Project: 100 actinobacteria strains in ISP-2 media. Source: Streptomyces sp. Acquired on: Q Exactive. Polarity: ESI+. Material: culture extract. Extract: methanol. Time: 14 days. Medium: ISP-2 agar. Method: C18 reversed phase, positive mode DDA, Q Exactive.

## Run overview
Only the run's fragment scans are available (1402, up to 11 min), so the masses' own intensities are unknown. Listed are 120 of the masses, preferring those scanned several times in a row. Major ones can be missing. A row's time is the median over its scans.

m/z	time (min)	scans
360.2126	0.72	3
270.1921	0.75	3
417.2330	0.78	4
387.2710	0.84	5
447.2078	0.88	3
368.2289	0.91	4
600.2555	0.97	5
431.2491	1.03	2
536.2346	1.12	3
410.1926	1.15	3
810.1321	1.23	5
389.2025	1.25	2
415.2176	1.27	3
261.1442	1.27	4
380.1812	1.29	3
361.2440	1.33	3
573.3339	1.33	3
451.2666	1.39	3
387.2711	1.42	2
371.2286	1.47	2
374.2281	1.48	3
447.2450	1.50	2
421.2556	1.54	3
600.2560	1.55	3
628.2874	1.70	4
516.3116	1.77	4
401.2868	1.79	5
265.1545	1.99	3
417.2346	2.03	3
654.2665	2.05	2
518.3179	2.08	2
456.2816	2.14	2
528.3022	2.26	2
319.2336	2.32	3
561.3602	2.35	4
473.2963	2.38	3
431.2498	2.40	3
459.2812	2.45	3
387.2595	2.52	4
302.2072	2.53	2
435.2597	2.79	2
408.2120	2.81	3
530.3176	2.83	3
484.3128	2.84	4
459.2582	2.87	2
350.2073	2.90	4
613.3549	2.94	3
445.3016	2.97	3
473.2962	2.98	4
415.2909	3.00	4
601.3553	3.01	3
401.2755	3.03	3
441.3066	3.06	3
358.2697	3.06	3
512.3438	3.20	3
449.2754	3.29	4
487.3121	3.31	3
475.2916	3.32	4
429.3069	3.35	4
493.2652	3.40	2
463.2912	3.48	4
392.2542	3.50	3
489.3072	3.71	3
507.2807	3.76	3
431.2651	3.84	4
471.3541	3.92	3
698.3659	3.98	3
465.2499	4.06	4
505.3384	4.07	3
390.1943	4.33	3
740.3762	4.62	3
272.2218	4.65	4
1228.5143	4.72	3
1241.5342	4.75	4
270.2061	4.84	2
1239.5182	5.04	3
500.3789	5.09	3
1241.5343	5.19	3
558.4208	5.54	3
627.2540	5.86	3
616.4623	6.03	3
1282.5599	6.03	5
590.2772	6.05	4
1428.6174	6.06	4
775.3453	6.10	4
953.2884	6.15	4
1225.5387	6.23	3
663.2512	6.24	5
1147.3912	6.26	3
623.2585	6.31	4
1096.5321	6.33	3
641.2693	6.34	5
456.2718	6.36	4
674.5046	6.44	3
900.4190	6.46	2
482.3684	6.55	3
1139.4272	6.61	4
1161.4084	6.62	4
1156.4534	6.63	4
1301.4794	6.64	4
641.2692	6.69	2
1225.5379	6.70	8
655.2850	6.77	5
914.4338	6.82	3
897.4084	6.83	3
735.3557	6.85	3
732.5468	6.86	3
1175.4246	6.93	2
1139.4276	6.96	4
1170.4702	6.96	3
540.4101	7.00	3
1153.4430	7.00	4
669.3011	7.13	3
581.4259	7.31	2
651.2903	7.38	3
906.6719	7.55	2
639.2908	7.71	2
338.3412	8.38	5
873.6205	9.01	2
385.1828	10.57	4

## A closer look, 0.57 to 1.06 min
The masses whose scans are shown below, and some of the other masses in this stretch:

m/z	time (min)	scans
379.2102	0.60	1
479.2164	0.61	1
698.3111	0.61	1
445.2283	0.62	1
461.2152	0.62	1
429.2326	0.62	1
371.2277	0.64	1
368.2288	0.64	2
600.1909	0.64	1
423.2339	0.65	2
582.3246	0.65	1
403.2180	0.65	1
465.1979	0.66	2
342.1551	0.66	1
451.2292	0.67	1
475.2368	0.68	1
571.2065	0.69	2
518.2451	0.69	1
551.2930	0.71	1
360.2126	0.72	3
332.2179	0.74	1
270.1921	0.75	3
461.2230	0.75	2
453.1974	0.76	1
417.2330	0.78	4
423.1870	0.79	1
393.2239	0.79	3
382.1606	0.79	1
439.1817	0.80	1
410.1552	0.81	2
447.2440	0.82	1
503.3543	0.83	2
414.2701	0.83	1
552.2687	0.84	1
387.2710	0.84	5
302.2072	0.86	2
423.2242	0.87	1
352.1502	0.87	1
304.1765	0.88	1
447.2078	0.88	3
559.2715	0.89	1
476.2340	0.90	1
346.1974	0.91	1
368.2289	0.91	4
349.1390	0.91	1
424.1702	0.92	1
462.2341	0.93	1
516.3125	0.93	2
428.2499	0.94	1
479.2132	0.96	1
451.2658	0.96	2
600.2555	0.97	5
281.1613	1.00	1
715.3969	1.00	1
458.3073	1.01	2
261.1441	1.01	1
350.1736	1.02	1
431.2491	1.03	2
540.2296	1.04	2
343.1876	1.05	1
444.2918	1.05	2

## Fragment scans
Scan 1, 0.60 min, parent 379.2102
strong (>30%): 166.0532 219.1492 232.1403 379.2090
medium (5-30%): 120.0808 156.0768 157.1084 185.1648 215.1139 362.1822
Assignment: Tentatively Arg-Gly-Phe, NC(N)=NCCCC(N)C(=O)NCC(=O)NC(Cc1ccccc1)C(=O)O or a related isomer (C17H26N6O4, [M+H]+). Likely class: Polypeptides.
Annotated peaks:
- 379.2090 C17H27N6O4+ precursor
- 362.1822 C17H24N5O4+
- 232.1403 C8H18N5O3+
- 219.1492 C13H19N2O+
- 215.1139 C8H15N4O3+
- 185.1648 C10H21N2O+
- 166.0532 C11H6N2+•
- 157.1084 C6H13N4O+
- 156.0768 C6H10N3O2+
- 120.0808 C8H10N+
Candidates for C17H26N6O4 [M+H]+, with the chance of each:
- 0.16 Arg-Gly-Phe, NC(N)=NCCCC(N)C(=O)NCC(=O)NC(Cc1ccccc1)C(=O)O
- 0.84 none of these

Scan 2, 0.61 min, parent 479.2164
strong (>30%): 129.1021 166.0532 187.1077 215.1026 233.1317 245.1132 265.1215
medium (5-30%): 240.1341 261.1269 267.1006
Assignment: Best ion formula, uncertain: C19H35N4O8S+.
Annotated peaks:
- 245.1132 C10H17N2O5+
- 240.1341 C11H18N3O3+
- 215.1026 C9H15N2O4+
- 187.1077 C8H15N2O3+
- 166.0532 C5H12NO3S+
- 129.1021 C6H13N2O+
Candidates for C19H34N4O8S [M+H]+, with the chance of each:
- 0.11 CC(C)C(NC(=O)C(CCS(C)=O)NC(=O)C(NC(=O)C(N)CC(=O)O)C(C)C)C(=O)O (in silico)
- 0.89 none of these

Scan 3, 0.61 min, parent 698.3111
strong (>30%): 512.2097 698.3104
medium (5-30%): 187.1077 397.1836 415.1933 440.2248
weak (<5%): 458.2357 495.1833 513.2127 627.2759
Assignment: Best ion formula, uncertain: C31H45N7NaO10+.
Annotated peaks:
- 698.3104 C31H45N7NaO10+ precursor
- 187.1077 C8H15N2O3+

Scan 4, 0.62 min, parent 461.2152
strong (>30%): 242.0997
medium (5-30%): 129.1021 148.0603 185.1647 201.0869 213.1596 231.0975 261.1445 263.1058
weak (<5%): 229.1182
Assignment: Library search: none. No confident formula.

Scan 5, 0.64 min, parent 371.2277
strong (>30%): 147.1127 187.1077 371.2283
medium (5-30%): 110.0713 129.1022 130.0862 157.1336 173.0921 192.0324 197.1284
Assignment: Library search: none. Formula candidates: C17H31N4O5+, score 0.53. The first would be C17H30N4O5 as [M+H]+. If C17H31N4O5+: assigned product ions: 197.1284 C10H17N2O2+, 187.1077 C8H15N2O3+, 173.0921 C7H13N2O3+, 157.1336 C8H17N2O+, 147.1127 C6H15N2O2+, 130.0862 C6H12NO2+, 129.1022 C6H13N2O+, 110.0713 C5H8N3+.

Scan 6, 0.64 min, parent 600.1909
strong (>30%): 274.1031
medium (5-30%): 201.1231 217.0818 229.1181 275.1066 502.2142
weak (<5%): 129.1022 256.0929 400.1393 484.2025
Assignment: C20H35N5O14P+; most likely C20H34N5O14P as [M+H]+. No structure assigned. Likely class: Polypeptides.
Annotated peaks:
- 502.2142 C20H32N5O10+
- 274.1031 C10H16N3O6+
- 229.1181 C10H17N2O4+
- 217.0818 C8H13N2O5+
- 201.1231 C9H17N2O3+

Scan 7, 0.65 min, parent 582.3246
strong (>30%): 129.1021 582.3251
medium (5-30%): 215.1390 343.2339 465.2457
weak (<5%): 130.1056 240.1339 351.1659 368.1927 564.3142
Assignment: C26H44N7O8+; most likely C26H43N7O8 as [M+H]+. No structure assigned. Likely class: Polypeptides.
Annotated peaks:
- 582.3251 C26H44N7O8+ precursor
- 368.1927 C16H26N5O5+
- 343.2339 C16H31N4O4+
- 240.1339 C11H18N3O3+
- 215.1390 C10H19N2O3+
- 129.1021 C6H13N2O+

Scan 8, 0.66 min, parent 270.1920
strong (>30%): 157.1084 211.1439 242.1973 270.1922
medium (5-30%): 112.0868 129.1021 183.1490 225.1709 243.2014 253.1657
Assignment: Composition C12H24N5O2+; not identified further. Likely class: Carboxylic acids and derivatives.
Annotated peaks:
- 270.1922 C12H24N5O2+ precursor
- 253.1657 C12H21N4O2+
- 242.1973 C11H24N5O+
- 225.1709 C11H21N4O+
- 211.1439 C11H19N2O2+
- 183.1490 C10H19N2O+
- 157.1084 C6H13N4O+
- 129.1021 C6H13N2O+
- 112.0868 C5H10N3+

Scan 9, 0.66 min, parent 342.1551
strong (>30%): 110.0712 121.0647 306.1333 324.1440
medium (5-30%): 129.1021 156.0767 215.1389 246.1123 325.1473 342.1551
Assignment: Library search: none. Formula candidates: C17H20N5O3+, score 0.13. Mass differences fit H2O to 324.1440, 2 H2O to 306.1333. Low-mass fragments fit 156.0767 C6H10N3O2+, 110.0712 C5H8N3+. Commonly read as 110.0712 (histidine immonium), though other structures fit.

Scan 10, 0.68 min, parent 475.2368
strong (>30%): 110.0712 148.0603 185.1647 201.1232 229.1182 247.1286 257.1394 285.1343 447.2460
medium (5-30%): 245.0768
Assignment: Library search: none. No confident formula. Low-mass fragments fit 110.0712 C5H8N3+. Commonly read as 110.0712 (histidine immonium), though other structures fit.

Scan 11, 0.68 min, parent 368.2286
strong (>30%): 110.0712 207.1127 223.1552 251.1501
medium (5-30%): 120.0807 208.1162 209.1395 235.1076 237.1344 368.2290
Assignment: Tentatively CC(C)CC(N)C(=O)NC(Cc1cnc[nH]1)C(=O)NC(C(=O)O)C(C)C or a related isomer (C17H29N5O4, [M+H]+).
Annotated peaks:
- 368.2290 C17H30N5O4+ precursor
- 251.1501 C12H19N4O2+
- 237.1344 C11H17N4O2+
- 235.1076 C12H15N2O3+
- 223.1552 C11H19N4O+
- 209.1395 C10H17N4O+
- 207.1127 C11H15N2O2+
- 120.0807 C8H10N+
- 110.0712 C5H8N3+

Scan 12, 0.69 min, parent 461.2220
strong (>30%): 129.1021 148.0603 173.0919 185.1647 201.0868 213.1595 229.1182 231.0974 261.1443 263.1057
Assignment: C19H33N4O9+; most likely C19H32N4O9 as [M+H]+. No structure assigned. Likely class: Polypeptides.
Annotated peaks:
- 261.1443 C11H21N2O5+
- 231.0974 C9H15N2O5+
- 229.1182 C10H17N2O4+
- 213.1595 C11H21N2O2+
- 201.0868 C8H13N2O4+
- 185.1647 C10H21N2O+
- 173.0919 C7H13N2O3+
- 148.0603 C5H10NO4+
- 129.1021 C6H13N2O+

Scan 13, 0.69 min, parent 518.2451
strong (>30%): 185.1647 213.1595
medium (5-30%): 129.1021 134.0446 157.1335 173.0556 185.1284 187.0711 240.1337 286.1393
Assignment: Best ion formula, uncertain: C21H36N5O10+.
Annotated peaks:
- 286.1393 C12H20N3O5+
- 240.1337 C11H18N3O3+
- 213.1595 C11H21N2O2+
- 187.0711 C7H11N2O4+
- 185.1647 C10H21N2O+
- 185.1284 C9H17N2O2+
- 173.0556 C6H9N2O4+
- 157.1335 C8H17N2O+
- 134.0446 C4H8NO4+
- 129.1021 C6H13N2O+

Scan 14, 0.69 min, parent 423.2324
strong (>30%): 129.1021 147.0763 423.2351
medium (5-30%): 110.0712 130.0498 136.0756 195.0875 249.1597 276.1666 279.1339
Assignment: C19H31N6O5+; most likely C19H30N6O5 as [M+H]+. No structure assigned. Likely class: Polypeptides.
Annotated peaks:
- 423.2351 C19H31N6O5+ precursor
- 279.1339 C14H19N2O4+
- 276.1666 C10H22N5O4+
- 249.1597 C14H21N2O2+
- 195.0875 C8H11N4O2+
- 147.0763 C5H11N2O3+
- 136.0756 C8H10NO+
- 130.0498 C5H8NO3+
- 129.1021 C6H13N2O+
- 110.0712 C5H8N3+

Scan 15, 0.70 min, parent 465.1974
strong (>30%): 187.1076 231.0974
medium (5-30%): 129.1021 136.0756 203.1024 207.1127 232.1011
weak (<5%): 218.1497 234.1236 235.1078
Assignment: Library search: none. Formula candidates: C21H29N4O8+, score 0.20.

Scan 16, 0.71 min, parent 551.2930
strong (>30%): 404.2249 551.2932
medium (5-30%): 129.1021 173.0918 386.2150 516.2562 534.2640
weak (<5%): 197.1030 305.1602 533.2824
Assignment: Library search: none. Formula candidates: C22H38F3N8O5+, score 0.28; C24H47N4O6S2+, score 0.19. Mass differences fit H2O to 533.2824, H2O + NH3 to 516.2562. Low-mass fragments fit 173.0918 C7H13N2O3+.

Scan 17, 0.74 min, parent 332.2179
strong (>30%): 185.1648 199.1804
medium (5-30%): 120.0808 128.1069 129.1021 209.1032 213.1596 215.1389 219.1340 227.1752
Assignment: C15H30N3O5+; most likely C15H29N3O5 as [M+H]+. No structure assigned.
Annotated peaks:
- 227.1752 C12H23N2O2+
- 219.1340 C9H19N2O4+
- 215.1389 C10H19N2O3+
- 213.1596 C11H21N2O2+
- 199.1804 C11H23N2O+
- 185.1648 C10H21N2O+
- 129.1021 C6H13N2O+
- 128.1069 C7H14NO+
- 120.0808 C8H10N+

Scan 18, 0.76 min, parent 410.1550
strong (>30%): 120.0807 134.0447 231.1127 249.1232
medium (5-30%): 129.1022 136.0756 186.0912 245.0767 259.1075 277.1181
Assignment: Tentatively Glu-Phe-Asp, NC(CCC(=O)O)C(=O)NC(Cc1ccccc1)C(=O)NC(CC(=O)O)C(=O)O or a related isomer (C18H23N3O8, [M+H]+). Likely class: Polypeptides.
Annotated peaks:
- 277.1181 C14H17N2O4+
- 259.1075 C14H15N2O3+
- 249.1232 C13H17N2O3+
- 245.0767 C9H13N2O6+
- 231.1127 C13H15N2O2+
- 186.0912 C12H12NO+
- 136.0756 C8H10NO+
- 134.0447 C4H8NO4+
- 129.1022 C6H13N2O+
- 120.0807 C8H10N+

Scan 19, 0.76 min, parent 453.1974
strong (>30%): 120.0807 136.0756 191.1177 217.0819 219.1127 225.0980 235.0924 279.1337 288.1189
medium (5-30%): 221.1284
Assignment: C20H29N4O8+; most likely C20H28N4O8 as [M+H]+. No structure assigned.
Annotated peaks:
- 288.1189 C11H18N3O6+
- 279.1337 C14H19N2O4+
- 235.0924 C8H15N2O6+
- 221.1284 C12H17N2O2+
- 219.1127 C12H15N2O2+
- 217.0819 C8H13N2O5+
- 191.1177 C11H15N2O+
- 136.0756 C8H10NO+
- 120.0807 C8H10N+
Candidates for C20H28N4O8 [M+H]+, with the chance of each:
- 0.12 CC(NC(=O)C(N)Cc1ccccc1)C(=O)NC(C(=O)NC(CC(=O)O)C(=O)O)C(C)O (in silico)
- 0.05 CC(N)C(=O)NC(Cc1ccccc1)C(=O)NC(C(=O)NC(CC(=O)O)C(=O)O)C(C)O (in silico)
- 0.83 none of these

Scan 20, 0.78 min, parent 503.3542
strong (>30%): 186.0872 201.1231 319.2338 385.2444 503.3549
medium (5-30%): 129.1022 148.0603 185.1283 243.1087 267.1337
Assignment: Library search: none. No confident formula.

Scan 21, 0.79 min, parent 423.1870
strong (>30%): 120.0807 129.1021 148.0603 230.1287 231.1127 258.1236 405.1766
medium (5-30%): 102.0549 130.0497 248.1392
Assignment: C19H27N4O7+; most likely C19H26N4O7 as [M+H]+. No structure assigned.
Annotated peaks:
- 405.1766 C19H25N4O6+
- 258.1236 C14H16N3O2+
- 248.1392 C13H18N3O2+
- 231.1127 C13H15N2O2+
- 230.1287 C13H16N3O+
- 148.0603 C5H10NO4+
- 130.0497 C5H8NO3+
- 129.1021 C6H13N2O+
- 120.0807 C8H10N+
- 102.0549 C4H8NO2+
Candidates for C19H26N4O7 [M+H]+, with the chance of each:
- 0.10 Phe-Gln-Glu, NC(=O)CCC(NC(=O)C(N)Cc1ccccc1)C(=O)NC(CCC(=O)O)C(=O)O
- 0.09 Gln-Phe-Glu, NC(=O)CCC(N)C(=O)NC(Cc1ccccc1)C(=O)NC(CCC(=O)O)C(=O)O
- 0.81 none of these

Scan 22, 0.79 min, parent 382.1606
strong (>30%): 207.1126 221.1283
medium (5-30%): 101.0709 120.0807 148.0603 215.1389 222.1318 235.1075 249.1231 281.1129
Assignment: Tentatively Ser-Phe-Glu, NC(CO)C(=O)NC(Cc1ccccc1)C(=O)NC(CCC(=O)O)C(=O)O or a related isomer (C17H23N3O7, [M+H]+). Likely class: Polypeptides.
Annotated peaks:
- 281.1129 C13H17N2O5+
- 249.1231 C13H17N2O3+
- 235.1075 C12H15N2O3+
- 221.1283 C12H17N2O2+
- 215.1389 C10H19N2O3+
- 207.1126 C11H15N2O2+
- 148.0603 C5H10NO4+
- 120.0807 C8H10N+
- 101.0709 C4H9N2O+

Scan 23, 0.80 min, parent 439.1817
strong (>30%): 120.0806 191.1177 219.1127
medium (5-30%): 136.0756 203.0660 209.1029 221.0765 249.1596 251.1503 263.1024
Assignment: C19H27N4O8+; most likely C19H26N4O8 as [M+H]+. No structure assigned. Likely class: Polypeptides.
Annotated peaks:
- 263.1024 C13H15N2O4+
- 249.1596 C14H21N2O2+
- 221.0765 C7H13N2O6+
- 219.1127 C12H15N2O2+
- 203.0660 C7H11N2O5+
- 191.1177 C11H15N2O+
- 136.0756 C8H10NO+
- 120.0806 C8H10N+

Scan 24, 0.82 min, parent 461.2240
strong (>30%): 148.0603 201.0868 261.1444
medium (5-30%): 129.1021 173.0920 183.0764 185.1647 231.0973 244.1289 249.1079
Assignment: C19H33N4O9+; most likely C19H32N4O9 as [M+H]+. No structure assigned. Likely class: Polypeptides.
Annotated peaks:
- 261.1444 C11H21N2O5+
- 249.1079 C9H17N2O6+
- 244.1289 C10H18N3O4+
- 231.0973 C9H15N2O5+
- 201.0868 C8H13N2O4+
- 185.1647 C10H21N2O+
- 183.0764 C8H11N2O3+
- 173.0920 C7H13N2O3+
- 148.0603 C5H10NO4+
- 129.1021 C6H13N2O+

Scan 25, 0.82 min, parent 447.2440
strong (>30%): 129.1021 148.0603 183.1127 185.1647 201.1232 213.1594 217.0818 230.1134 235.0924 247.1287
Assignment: Best ion formula, uncertain: C19H35N4O8+.
Annotated peaks:
- 247.1287 C10H19N2O5+
- 235.0924 C8H15N2O6+
- 230.1134 C9H16N3O4+
- 217.0818 C8H13N2O5+
- 213.1594 C11H21N2O2+
- 201.1232 C9H17N2O3+
- 185.1647 C10H21N2O+
- 183.1127 C9H15N2O2+
- 148.0603 C5H10NO4+
- 129.1021 C6H13N2O+

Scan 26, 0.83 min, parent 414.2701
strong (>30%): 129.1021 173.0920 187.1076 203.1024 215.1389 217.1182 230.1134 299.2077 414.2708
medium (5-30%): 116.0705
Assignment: C19H36N5O5+; most likely C19H35N5O5 as [M+H]+. No structure assigned.
Annotated peaks:
- 414.2708 C19H36N5O5+ precursor
- 299.2077 C14H27N4O3+
- 230.1134 C9H16N3O4+
- 217.1182 C9H17N2O4+
- 215.1389 C10H19N2O3+
- 203.1024 C8H15N2O4+
- 187.1076 C8H15N2O3+
- 173.0920 C7H13N2O3+
- 129.1021 C6H13N2O+
- 116.0705 C5H10NO2+

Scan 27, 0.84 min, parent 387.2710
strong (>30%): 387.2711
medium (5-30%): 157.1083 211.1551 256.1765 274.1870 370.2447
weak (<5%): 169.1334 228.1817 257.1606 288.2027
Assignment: Composition C17H35N6O4+; not identified further. Likely class: Polypeptides.
Annotated peaks:
- 387.2711 C17H35N6O4+ precursor
- 370.2447 C17H32N5O4+
- 288.2027 C12H26N5O3+
- 274.1870 C11H24N5O3+
- 257.1606 C11H21N4O3+
- 256.1765 C11H22N5O2+
- 228.1817 C10H22N5O+
- 211.1551 C10H19N4O+
- 169.1334 C9H17N2O+
- 157.1083 C6H13N4O+

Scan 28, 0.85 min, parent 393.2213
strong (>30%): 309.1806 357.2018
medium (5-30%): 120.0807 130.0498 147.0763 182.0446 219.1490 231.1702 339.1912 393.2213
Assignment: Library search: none. Formula candidates: C17H33N2O8+, score 0.15. Mass differences fit 2 H2O to 357.2018, 3 H2O to 339.1912, C6H10O5 to 231.1702. Low-mass fragments fit 147.0763 C5H11N2O3+, 130.0498 C5H8NO3+, 120.0807 C8H10N+.

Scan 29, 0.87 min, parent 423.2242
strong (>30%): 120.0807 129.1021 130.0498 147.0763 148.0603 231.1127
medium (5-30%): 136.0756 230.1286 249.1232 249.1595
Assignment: C20H31N4O6+; most likely C20H30N4O6 as [M+H]+. No structure assigned.
Annotated peaks:
- 249.1595 C14H21N2O2+
- 249.1232 C13H17N2O3+
- 231.1127 C13H15N2O2+
- 230.1286 C13H16N3O+
- 148.0603 C5H10NO4+
- 147.0763 C5H11N2O3+
- 136.0756 C8H10NO+
- 130.0498 C5H8NO3+
- 129.1021 C6H13N2O+
- 120.0807 C8H10N+
Candidates for C20H30N4O6 [M+H]+, with the chance of each:
- 0.20 Tyr-Leu-Gln, CC(C)CC(NC(=O)C(N)Cc1ccc(O)cc1)C(=O)NC(CCC(N)=O)C(=O)O
- 0.09 Tyr-Ile-Gln, CCC(C)C(NC(=O)C(N)Cc1ccc(O)cc1)C(=O)NC(CCC(N)=O)C(=O)O
- 0.04 Leu-Tyr-Gln, CC(C)CC(N)C(=O)NC(Cc1ccc(O)cc1)C(=O)NC(CCC(N)=O)C(=O)O
- 0.03 CC(C)CC(NC(=O)C(N)Cc1cccc(O)c1)C(=O)NC(CCC(N)=O)C(=O)O (in silico)
- 0.64 none of these

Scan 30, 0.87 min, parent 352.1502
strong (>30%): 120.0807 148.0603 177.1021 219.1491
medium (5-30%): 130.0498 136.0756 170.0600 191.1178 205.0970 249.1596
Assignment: C16H22N3O6+; most likely C16H21N3O6 as [M+H]+. No structure assigned.
Annotated peaks:
- 249.1596 C14H21N2O2+
- 219.1491 C13H19N2O+
- 205.0970 C11H13N2O2+
- 191.1178 C11H15N2O+
- 177.1021 C10H13N2O+
- 170.0600 C11H8NO+
- 148.0603 C5H10NO4+
- 136.0756 C8H10NO+
- 130.0498 C5H8NO3+
- 120.0807 C8H10N+
Candidates for C16H21N3O6 [M+H]+, with the chance of each:
- 0.05 Gly-Phe-Glu, NCC(=O)NC(Cc1ccccc1)C(=O)NC(CCC(=O)O)C(=O)O
- 0.05 Phe-Gly-Glu, NC(Cc1ccccc1)C(=O)NCC(=O)NC(CCC(=O)O)C(=O)O
- 0.90 none of these

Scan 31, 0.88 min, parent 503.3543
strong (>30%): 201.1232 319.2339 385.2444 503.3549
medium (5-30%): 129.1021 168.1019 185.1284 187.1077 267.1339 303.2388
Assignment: C23H47N6O6+; most likely C23H46N6O6 as [M+H]+. No structure assigned. Likely class: Fatty Acyls.
Annotated peaks:
- 503.3549 C23H47N6O6+ precursor
- 385.2444 C18H33N4O5+
- 319.2339 C14H31N4O4+
- 303.2388 C14H31N4O3+
- 201.1232 C9H17N2O3+
- 187.1077 C8H15N2O3+
- 185.1284 C9H17N2O2+
- 168.1019 C9H14NO2+
- 129.1021 C6H13N2O+
Candidates for C23H46N6O6 [M+H]+, with the chance of each:
- 0.13 NCCCCCN(O)C(=O)CCC(=O)NCCCCCNC(=O)CCC(=O)N(O)CCCCCN
- 0.10 NCCCCCNC(=O)CCC(=O)N(O)CCCCCNC(=O)CCC(=O)N(O)CCCCCN (in silico)
- 0.77 none of these

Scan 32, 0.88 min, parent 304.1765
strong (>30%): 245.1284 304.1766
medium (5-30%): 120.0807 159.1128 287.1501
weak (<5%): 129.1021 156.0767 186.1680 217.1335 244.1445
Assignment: C15H22N5O2+; most likely C15H21N5O2 as [M+H]+. No structure assigned. Likely class: Carboxylic acids and derivatives.
Annotated peaks:
- 304.1766 C15H22N5O2+ precursor
- 287.1501 C15H19N4O2+
- 245.1284 C14H17N2O2+
- 244.1445 C14H18N3O+
- 217.1335 C13H17N2O+
- 159.1128 C7H15N2O2+
- 156.0767 C6H10N3O2+
- 129.1021 C6H13N2O+
- 120.0807 C8H10N+
Candidates for C15H21N5O2 [M+H]+, with the chance of each:
- 0.45 N=C(N)NCCCC1NC(=O)C(Cc2ccccc2)NC1=O
- 0.55 none of these

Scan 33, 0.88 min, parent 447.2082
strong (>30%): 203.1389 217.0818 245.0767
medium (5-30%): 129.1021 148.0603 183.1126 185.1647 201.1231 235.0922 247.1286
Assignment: C18H31N4O9+; most likely C18H30N4O9 as [M+H]+. No structure assigned. Likely class: Polypeptides.
Annotated peaks:
- 247.1286 C10H19N2O5+
- 245.0767 C9H13N2O6+
- 235.0922 C8H15N2O6+
- 217.0818 C8H13N2O5+
- 203.1389 C9H19N2O3+
- 201.1231 C9H17N2O3+
- 185.1647 C10H21N2O+
- 183.1126 C9H15N2O2+
- 148.0603 C5H10NO4+
- 129.1021 C6H13N2O+

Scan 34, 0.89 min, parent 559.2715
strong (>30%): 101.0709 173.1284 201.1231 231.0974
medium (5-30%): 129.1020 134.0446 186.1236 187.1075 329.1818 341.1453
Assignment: Best ion formula, uncertain: C23H39N6O10+.
Annotated peaks:
- 231.0974 C9H15N2O5+
- 201.1231 C9H17N2O3+
- 187.1075 C8H15N2O3+
- 186.1236 C8H16N3O2+
- 173.1284 C8H17N2O2+
- 134.0446 C4H8NO4+
- 129.1020 C6H13N2O+
- 101.0709 C4H9N2O+

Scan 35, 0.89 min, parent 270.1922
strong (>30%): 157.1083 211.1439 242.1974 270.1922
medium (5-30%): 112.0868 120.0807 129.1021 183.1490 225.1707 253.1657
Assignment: Best ion formula, uncertain: C12H24N5O2+. Likely class: Carboxylic acids and derivatives.
Annotated peaks:
- 270.1922 C12H24N5O2+ precursor
- 253.1657 C12H21N4O2+
- 242.1974 C11H24N5O+
- 225.1707 C11H21N4O+
- 211.1439 C11H19N2O2+
- 183.1490 C10H19N2O+
- 157.1083 C6H13N4O+
- 129.1021 C6H13N2O+
- 120.0807 C8H10N+
- 112.0868 C5H10N3+

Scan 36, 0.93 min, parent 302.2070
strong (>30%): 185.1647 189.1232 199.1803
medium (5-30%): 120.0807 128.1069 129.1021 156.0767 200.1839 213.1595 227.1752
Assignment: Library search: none. Formula candidates: C14H28N3O4+, score 0.34. Mass differences fit C2H5NO2 to 227.1752. Low-mass fragments fit 156.0767 C6H10N3O2+, 120.0807 C8H10N+.

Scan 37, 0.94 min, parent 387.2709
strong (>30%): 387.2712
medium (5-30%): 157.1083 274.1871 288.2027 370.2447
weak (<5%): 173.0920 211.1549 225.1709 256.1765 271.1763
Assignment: Composition C17H35N6O4+; not identified further. Likely class: Polypeptides.
Annotated peaks:
- 387.2712 C17H35N6O4+ precursor
- 370.2447 C17H32N5O4+
- 288.2027 C12H26N5O3+
- 274.1871 C11H24N5O3+
- 271.1763 C12H23N4O3+
- 256.1765 C11H22N5O2+
- 225.1709 C11H21N4O+
- 211.1549 C10H19N4O+
- 173.0920 C7H13N2O3+
- 157.1083 C6H13N4O+

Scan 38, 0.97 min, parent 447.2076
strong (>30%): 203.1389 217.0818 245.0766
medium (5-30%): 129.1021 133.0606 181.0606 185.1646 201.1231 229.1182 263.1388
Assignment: C18H31N4O9+; most likely C18H30N4O9 as [M+H]+. No structure assigned. Likely class: Polypeptides.
Annotated peaks:
- 263.1388 C14H19N2O3+
- 245.0766 C9H13N2O6+
- 229.1182 C10H17N2O4+
- 217.0818 C8H13N2O5+
- 203.1389 C9H19N2O3+
- 201.1231 C9H17N2O3+
- 185.1646 C10H21N2O+
- 181.0606 C8H9N2O3+
- 133.0606 C4H9N2O3+
- 129.1021 C6H13N2O+

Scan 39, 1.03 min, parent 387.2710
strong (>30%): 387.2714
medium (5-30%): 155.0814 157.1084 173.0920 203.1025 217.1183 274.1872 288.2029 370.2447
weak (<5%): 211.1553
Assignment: Composition C17H35N6O4+; not identified further. Likely class: Polypeptides.
Annotated peaks:
- 387.2714 C17H35N6O4+ precursor
- 370.2447 C17H32N5O4+
- 288.2029 C12H26N5O3+
- 274.1872 C11H24N5O3+
- 217.1183 C9H17N2O4+
- 211.1553 C10H19N4O+
- 203.1025 C8H15N2O4+
- 173.0920 C7H13N2O3+
- 157.1084 C6H13N4O+
- 155.0814 C7H11N2O2+

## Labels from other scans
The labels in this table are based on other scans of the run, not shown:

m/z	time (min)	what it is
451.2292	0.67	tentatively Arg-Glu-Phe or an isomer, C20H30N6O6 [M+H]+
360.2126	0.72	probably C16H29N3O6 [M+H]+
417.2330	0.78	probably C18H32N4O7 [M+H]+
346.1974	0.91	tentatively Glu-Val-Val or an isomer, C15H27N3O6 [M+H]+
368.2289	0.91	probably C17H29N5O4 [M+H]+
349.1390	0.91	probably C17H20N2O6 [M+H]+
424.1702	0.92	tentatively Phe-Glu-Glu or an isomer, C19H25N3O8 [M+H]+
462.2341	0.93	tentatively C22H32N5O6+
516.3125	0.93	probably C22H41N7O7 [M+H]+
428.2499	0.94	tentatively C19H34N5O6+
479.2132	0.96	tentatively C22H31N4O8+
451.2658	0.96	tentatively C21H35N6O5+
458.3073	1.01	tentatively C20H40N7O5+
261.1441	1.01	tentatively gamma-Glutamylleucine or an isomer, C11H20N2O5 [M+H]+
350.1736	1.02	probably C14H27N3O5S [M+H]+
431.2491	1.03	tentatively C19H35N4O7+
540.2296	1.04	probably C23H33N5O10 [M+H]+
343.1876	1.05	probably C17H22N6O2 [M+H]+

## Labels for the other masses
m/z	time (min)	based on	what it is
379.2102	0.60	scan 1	tentatively Arg-Gly-Phe or an isomer, C17H26N6O4 [M+H]+
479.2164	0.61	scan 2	tentatively C19H35N4O8S+
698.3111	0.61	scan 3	tentatively C31H45N7NaO10+
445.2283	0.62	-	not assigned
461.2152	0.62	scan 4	not assigned
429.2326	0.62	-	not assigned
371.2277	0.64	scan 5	not assigned
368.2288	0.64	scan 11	tentatively CC(C)CC(N)C(=O)NC(Cc1cnc[nH]1)C(=O)NC(C(=O)O)C(C)C or an isomer, C17H29N5O4 [M+H]+
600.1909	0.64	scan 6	probably C20H34N5O14P [M+H]+
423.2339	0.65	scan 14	probably C19H30N6O5 [M+H]+
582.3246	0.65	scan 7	probably C26H43N7O8 [M+H]+
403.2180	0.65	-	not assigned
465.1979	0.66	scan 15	not assigned
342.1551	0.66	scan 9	not assigned
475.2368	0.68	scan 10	not assigned
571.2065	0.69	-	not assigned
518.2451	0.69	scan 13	tentatively C21H36N5O10+
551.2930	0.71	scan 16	not assigned
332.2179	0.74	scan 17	probably C15H29N3O5 [M+H]+
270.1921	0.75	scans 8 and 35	C12H24N5O2+
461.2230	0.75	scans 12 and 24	probably C19H32N4O9 [M+H]+
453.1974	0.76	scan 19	probably C20H28N4O8 [M+H]+
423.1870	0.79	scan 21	probably C19H26N4O7 [M+H]+
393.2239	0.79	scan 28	not assigned
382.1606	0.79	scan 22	tentatively Ser-Phe-Glu or an isomer, C17H23N3O7 [M+H]+
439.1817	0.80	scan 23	probably C19H26N4O8 [M+H]+
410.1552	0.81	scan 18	tentatively Glu-Phe-Asp or an isomer, C18H23N3O8 [M+H]+
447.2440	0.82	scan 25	tentatively C19H35N4O8+
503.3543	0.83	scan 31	probably C23H46N6O6 [M+H]+
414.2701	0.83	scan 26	probably C19H35N5O5 [M+H]+
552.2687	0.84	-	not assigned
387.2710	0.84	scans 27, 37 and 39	C17H35N6O4+
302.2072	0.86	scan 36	not assigned
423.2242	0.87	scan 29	probably C20H30N4O6 [M+H]+
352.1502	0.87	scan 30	probably C16H21N3O6 [M+H]+
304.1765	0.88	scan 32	probably C15H21N5O2 [M+H]+
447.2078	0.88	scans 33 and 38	probably C18H30N4O9 [M+H]+
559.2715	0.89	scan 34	tentatively C23H39N6O10+
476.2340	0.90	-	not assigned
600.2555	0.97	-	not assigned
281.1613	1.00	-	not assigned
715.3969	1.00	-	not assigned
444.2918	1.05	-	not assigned